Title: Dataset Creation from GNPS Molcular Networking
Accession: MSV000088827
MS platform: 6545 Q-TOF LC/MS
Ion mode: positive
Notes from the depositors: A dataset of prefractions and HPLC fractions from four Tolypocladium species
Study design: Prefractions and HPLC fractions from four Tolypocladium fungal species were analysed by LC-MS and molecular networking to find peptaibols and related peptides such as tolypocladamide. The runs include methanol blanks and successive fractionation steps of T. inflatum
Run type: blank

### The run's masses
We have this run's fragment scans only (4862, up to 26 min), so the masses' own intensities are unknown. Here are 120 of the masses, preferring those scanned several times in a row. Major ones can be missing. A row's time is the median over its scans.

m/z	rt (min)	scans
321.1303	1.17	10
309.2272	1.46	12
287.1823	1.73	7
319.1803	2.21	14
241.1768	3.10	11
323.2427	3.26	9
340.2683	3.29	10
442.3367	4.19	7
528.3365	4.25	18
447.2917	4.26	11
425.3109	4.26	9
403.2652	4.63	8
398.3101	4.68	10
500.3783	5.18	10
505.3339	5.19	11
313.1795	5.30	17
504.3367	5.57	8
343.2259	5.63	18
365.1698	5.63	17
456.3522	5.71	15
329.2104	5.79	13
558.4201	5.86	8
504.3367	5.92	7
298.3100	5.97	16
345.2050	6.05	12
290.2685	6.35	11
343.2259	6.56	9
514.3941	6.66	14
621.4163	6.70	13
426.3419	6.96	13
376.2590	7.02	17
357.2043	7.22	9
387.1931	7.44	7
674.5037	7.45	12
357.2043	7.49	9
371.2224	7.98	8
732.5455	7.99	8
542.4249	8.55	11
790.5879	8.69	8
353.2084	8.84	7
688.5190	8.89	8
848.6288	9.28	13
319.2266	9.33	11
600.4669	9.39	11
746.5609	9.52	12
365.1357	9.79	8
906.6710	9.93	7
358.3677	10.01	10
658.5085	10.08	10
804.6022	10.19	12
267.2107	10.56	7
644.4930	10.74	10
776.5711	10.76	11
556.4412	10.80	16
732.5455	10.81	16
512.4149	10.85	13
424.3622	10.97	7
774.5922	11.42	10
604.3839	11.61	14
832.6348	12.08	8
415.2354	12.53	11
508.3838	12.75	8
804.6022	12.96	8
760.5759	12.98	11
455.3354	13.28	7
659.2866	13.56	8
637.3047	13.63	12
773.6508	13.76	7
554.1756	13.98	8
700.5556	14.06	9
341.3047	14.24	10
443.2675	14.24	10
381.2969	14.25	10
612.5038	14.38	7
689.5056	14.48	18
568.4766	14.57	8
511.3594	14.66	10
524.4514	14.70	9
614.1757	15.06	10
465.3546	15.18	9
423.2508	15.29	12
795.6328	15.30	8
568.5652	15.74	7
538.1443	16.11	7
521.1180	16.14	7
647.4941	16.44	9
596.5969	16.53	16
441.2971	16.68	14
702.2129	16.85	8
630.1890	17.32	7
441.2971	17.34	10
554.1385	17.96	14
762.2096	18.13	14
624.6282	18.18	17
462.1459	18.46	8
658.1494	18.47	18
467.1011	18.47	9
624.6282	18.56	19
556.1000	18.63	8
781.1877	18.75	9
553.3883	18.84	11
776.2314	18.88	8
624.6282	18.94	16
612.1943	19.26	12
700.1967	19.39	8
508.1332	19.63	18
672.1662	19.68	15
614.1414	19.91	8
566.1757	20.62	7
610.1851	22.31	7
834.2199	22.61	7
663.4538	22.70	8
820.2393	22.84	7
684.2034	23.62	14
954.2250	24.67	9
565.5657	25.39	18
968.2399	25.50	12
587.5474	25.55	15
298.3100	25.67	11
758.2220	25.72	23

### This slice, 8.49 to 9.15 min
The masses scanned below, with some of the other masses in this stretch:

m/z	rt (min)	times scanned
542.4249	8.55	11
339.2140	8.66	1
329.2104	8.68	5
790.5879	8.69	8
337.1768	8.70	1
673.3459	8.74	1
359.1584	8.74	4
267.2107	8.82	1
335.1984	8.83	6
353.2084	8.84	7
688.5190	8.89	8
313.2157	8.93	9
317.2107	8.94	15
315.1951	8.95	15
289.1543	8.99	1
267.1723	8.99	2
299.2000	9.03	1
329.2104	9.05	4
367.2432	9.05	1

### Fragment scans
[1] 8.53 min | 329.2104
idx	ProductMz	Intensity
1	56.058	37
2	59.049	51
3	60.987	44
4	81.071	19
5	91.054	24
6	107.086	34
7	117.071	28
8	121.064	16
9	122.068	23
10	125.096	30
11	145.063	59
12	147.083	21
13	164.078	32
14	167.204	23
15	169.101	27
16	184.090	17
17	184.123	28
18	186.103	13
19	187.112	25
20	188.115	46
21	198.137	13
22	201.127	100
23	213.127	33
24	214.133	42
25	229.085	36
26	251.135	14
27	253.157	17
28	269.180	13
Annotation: Ion formula C21H29O3+; adduct and structure open.

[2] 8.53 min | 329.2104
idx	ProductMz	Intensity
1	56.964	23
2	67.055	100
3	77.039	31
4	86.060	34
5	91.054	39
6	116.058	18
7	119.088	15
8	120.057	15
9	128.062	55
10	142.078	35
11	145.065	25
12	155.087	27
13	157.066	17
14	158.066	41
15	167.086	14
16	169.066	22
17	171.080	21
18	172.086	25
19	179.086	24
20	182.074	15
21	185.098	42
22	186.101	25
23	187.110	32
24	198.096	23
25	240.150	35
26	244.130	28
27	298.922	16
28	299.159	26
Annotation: Ion formula C21H29O3+; adduct and structure open.

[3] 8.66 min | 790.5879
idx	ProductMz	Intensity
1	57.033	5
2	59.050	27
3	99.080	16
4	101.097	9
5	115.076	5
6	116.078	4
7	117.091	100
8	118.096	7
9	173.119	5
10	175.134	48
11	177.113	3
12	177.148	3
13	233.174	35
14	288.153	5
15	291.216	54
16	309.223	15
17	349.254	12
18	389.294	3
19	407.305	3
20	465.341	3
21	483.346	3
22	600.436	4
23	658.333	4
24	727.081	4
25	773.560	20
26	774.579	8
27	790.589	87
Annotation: [M+NH4]+ of C39H80O14, probably CC(O)COC(C)COC(C)COC(C)COC(C)COC(C)COC(C)COC(C)COC(C)COC(C)COC(C)COC(C)COC(C)CO. Estimated probability 0.73. Class: Organooxygen compounds.
Candidates for C39H80O14 [M+NH4]+, with the chance of each:
CC(O)COC(C)COC(C)COC(C)COC(C)COC(C)COC(C)COC(C)COC(C)COC(C)COC(C)COC(C)COC(C)CO, p=0.73
something else, p=0.27
Peak formulas, by exact mass:
790.589 C39H84NO14+ (precursor)
773.560 C39H81O14+ (NH3 lost)
349.254 C25H33O+
291.216 C15H31O5+
233.174 C12H25O4+
175.134 C9H19O3+
117.091 C6H13O2+
115.076 C6H11O2+
99.080 C6H11O+
59.050 C3H7O+
57.033 C3H5O+

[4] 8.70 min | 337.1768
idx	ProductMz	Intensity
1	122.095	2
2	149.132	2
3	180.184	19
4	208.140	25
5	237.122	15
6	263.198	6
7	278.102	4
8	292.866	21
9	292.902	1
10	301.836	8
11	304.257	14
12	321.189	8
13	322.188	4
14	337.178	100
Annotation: Ion formula C20H26NaO3+; adduct and structure open. This ion alone may not settle the call.

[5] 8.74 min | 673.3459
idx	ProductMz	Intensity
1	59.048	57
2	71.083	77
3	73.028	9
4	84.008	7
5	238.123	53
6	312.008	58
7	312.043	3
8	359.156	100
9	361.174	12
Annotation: By mass alone: 84.008 C3H2NO2+, 73.028 C3H5O2+.

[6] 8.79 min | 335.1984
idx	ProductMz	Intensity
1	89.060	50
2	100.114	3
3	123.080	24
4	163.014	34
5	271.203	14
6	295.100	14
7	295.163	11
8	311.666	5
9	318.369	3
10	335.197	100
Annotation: Best ion formula, uncertain: C21H28NaO2+. Estimated probability 0.56.
Candidates for C21H28O2 [M+Na]+, with the chance of each:
dydrogesterone, CC(=O)C1CCC2C3C=CC4=CC(=O)CCC4(C)C3CCC12C, p=0.13
something else, p=0.87
Peak formulas, by exact mass:
335.197 C21H28NaO2+ (precursor)
123.080 C8H11O+

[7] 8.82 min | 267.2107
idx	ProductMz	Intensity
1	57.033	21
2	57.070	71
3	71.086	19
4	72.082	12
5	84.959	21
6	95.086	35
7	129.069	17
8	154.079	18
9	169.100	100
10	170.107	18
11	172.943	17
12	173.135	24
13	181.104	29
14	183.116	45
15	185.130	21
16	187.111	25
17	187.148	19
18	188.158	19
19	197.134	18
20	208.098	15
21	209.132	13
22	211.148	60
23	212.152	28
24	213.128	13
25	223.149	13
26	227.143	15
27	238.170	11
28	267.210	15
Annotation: Best ion formula, uncertain: C20H27+. Estimated probability 0.80.
Peak formulas, by exact mass:
267.210 C20H27+ (precursor)
238.170 C18H22+•
211.148 C16H19+ (C4H8 lost)
209.132 C16H17+ (C4H10 lost)
187.148 C14H19+ (C6H8 lost)
183.116 C14H15+ (C6H12 lost)
169.100 C13H13+ (C7H14 lost)
129.069 C10H9+
95.086 C7H11+
71.086 C5H11+
57.070 C4H9+

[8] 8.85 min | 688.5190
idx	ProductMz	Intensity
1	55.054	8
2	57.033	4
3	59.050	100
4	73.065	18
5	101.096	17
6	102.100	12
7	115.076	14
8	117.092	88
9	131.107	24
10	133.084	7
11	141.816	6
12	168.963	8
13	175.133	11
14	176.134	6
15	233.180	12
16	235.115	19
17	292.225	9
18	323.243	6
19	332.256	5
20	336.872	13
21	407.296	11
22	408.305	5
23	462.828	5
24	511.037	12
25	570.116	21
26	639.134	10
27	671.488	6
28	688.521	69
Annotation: Best ion formula, uncertain: C34H74NO12+. Estimated probability 0.59.
Peak formulas, by exact mass:
688.521 C34H74NO12+ (precursor)
323.243 C16H35O6+
175.133 C9H19O3+
131.107 C7H15O2+
117.092 C6H13O2+
115.076 C6H11O2+
101.096 C6H13O+
73.065 C4H9O+
59.050 C3H7O+
55.054 C4H7+

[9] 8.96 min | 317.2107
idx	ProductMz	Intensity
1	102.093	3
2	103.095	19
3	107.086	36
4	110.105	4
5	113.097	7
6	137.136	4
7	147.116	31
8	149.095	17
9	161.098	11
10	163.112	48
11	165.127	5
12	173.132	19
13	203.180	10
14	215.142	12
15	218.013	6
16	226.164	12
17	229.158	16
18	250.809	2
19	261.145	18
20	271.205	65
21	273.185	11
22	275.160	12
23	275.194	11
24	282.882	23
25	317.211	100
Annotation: Ion formula C20H29O3+; adduct and structure open. Estimated probability 0.99.
Peak formulas, by exact mass:
317.211 C20H29O3+ (precursor)
273.185 C18H25O2+ (C2H4O lost)
271.205 C19H27O+ (CH2O2 lost)
229.158 C16H21O+ (C4H8O2 lost)
215.142 C15H19O+
203.180 C15H23+
173.132 C13H17+
165.127 C11H17O+
163.112 C11H15O+
147.116 C11H15+
107.086 C8H11+

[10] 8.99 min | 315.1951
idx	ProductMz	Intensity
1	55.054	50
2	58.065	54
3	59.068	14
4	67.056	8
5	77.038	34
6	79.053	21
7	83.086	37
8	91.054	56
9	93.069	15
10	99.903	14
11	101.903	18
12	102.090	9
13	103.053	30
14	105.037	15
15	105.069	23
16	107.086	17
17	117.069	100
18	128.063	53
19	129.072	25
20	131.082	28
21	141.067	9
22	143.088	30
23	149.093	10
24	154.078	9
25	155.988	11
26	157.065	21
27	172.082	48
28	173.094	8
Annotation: Ion formula C20H27O3+; adduct and structure open. Estimated probability 0.98.
Peak formulas, by exact mass:
157.065 C11H9O+
128.063 C10H8+•
117.069 C9H9+
107.086 C8H11+
105.069 C8H9+
93.069 C7H9+
91.054 C7H7+
83.086 C6H11+
77.038 C6H5+
55.054 C4H7+

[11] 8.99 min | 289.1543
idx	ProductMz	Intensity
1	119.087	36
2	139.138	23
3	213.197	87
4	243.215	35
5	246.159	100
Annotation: Ion formula C12H27NaO4P+; adduct and structure open. This ion alone may not settle the call. Much of the strong signal is not assigned to this ion.

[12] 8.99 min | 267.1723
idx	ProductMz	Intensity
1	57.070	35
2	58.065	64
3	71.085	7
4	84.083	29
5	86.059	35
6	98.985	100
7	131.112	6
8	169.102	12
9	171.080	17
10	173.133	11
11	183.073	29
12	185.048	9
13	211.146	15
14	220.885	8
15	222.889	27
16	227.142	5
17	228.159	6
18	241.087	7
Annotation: By mass alone: 173.133 C13H17+, 71.085 C5H11+, 58.065 C3H8N+, 57.070 C4H9+.

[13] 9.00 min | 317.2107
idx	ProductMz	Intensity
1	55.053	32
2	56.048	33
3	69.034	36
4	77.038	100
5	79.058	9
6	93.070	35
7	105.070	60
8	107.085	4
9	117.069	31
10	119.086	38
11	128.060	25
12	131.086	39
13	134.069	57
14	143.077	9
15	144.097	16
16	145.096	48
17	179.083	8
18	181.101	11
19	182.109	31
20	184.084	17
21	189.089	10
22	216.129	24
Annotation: Ion formula C20H29O3+; adduct and structure open. Estimated probability 0.98.
Peak formulas, by exact mass:
182.109 C14H14+•
131.086 C10H11+
119.086 C9H11+
117.069 C9H9+
105.070 C8H9+
93.070 C7H9+
77.038 C6H5+
69.034 C4H5O+
55.053 C4H7+

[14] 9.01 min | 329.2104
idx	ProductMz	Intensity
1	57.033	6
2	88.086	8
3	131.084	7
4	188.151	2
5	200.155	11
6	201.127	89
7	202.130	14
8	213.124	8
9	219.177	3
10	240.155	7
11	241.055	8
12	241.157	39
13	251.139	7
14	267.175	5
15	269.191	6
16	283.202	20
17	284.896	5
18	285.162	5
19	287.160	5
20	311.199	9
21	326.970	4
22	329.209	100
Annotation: Ion C21H29O3+, likely [M+H]+ of C21H28O3; structure open. Estimated probability 0.78.
Candidates for C21H28O3 [M+H]+, with the chance of each:
CCC1(C(=O)O)CCCC2(C)c3ccc(C(C)C)cc3C(=O)CC12, p=0.38
Cc1c(C(C)C)ccc2c1C(=O)CC1C(C)(C(=O)O)CCCC21C, p=0.09
something else, p=0.53
Peak formulas, by exact mass:
329.209 C21H29O3+ (precursor)
311.199 C21H27O2+ (H2O lost)
269.191 C19H25O+ (C2H4O2 lost)
267.175 C19H23O+ (C2H6O2 lost)
241.157 C17H21O+ (C4H8O2 lost)
201.127 C14H17O+
200.155 C15H20+•
131.084 C10H11+
57.033 C3H5O+

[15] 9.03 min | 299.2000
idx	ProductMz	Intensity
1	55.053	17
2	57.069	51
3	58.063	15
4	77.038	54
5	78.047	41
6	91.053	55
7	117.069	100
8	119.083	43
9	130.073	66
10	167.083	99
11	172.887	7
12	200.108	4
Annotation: Best ion formula, uncertain: C20H27O2+. Estimated probability 0.70.
Peak formulas, by exact mass:
117.069 C9H9+
91.053 C7H7+
78.047 C6H6+•
77.038 C6H5+
57.069 C4H9+

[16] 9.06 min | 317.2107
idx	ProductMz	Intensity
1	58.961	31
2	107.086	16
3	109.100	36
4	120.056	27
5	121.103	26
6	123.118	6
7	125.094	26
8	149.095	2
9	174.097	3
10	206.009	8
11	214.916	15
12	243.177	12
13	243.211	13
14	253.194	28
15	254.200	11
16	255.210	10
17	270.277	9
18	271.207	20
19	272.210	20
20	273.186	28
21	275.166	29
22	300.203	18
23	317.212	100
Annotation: Ion formula C20H29O3+; adduct and structure open.

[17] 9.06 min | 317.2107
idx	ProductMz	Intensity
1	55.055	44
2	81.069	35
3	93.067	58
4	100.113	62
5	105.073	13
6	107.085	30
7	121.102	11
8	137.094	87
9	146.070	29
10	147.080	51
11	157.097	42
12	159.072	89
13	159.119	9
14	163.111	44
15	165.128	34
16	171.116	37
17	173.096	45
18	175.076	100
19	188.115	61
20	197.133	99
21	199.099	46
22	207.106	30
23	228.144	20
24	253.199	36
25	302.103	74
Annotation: Ion formula C20H29O3+; adduct and structure open. Much of the strong signal is not assigned to this ion.

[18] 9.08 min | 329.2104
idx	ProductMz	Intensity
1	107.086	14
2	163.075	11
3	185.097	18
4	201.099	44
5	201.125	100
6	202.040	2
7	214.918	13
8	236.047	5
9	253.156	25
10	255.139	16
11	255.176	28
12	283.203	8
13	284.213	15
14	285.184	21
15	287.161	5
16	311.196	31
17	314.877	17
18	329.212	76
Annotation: Best ion formula, uncertain: C21H29O3+.

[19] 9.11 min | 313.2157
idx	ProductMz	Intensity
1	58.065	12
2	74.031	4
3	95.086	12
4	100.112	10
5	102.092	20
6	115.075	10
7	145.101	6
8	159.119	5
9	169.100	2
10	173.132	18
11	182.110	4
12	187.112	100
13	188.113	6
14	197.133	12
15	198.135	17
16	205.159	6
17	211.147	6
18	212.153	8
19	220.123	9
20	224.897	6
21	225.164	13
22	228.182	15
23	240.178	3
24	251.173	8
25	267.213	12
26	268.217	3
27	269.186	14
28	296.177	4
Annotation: Ion C21H29O2+, likely [M+H]+ of C21H28O2; structure open. Estimated probability 0.77.
Peak formulas, by exact mass:
225.164 C17H21+ (C4H8O2 lost)
211.147 C16H19+
205.159 C14H21O+
197.133 C15H17+
187.112 C13H15O+
173.132 C13H17+
145.101 C11H13+
115.075 C6H11O2+
95.086 C7H11+

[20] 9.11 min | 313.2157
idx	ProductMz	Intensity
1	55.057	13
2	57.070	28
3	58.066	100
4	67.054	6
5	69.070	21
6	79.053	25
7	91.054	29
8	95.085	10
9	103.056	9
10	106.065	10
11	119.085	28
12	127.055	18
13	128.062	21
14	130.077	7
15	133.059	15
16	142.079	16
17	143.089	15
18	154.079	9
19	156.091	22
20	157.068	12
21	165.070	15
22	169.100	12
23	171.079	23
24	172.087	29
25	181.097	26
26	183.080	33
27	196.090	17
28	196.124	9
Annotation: Best ion formula, uncertain: C21H29O2+.

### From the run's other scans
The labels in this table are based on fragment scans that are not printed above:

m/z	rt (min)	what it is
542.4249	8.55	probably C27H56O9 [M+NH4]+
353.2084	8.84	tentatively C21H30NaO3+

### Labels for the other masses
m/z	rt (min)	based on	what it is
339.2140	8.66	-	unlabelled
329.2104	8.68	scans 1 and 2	probably C21H29O3+
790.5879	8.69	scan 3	likely CC(O)COC(C)COC(C)COC(C)COC(C)COC(C)COC(C)COC(C)COC(C)COC(C)COC(C)COC(C)COC(C)CO, C39H80O14 [M+NH4]+, usually a lab contaminant
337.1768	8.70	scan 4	probably C20H26NaO3+
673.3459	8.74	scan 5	unlabelled
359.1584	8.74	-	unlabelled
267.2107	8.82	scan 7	tentatively C20H27+
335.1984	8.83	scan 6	tentatively C21H28NaO2+
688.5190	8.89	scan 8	tentatively C34H74NO12+
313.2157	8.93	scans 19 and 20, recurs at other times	probably C21H28O2 [M+H]+ (perhaps background, or a peak's tail)
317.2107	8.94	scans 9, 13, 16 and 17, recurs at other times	C20H29O3+ (perhaps background, or a peak's tail)
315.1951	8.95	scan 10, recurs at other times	C20H27O3+ (perhaps background, or a peak's tail)
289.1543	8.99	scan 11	probably C12H27NaO4P+ (the spectrum may be mixed)
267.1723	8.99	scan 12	unlabelled
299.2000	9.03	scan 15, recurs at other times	tentatively C20H27O2+ (perhaps background, or a peak's tail)
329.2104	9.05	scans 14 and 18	probably C21H28O3 [M+H]+
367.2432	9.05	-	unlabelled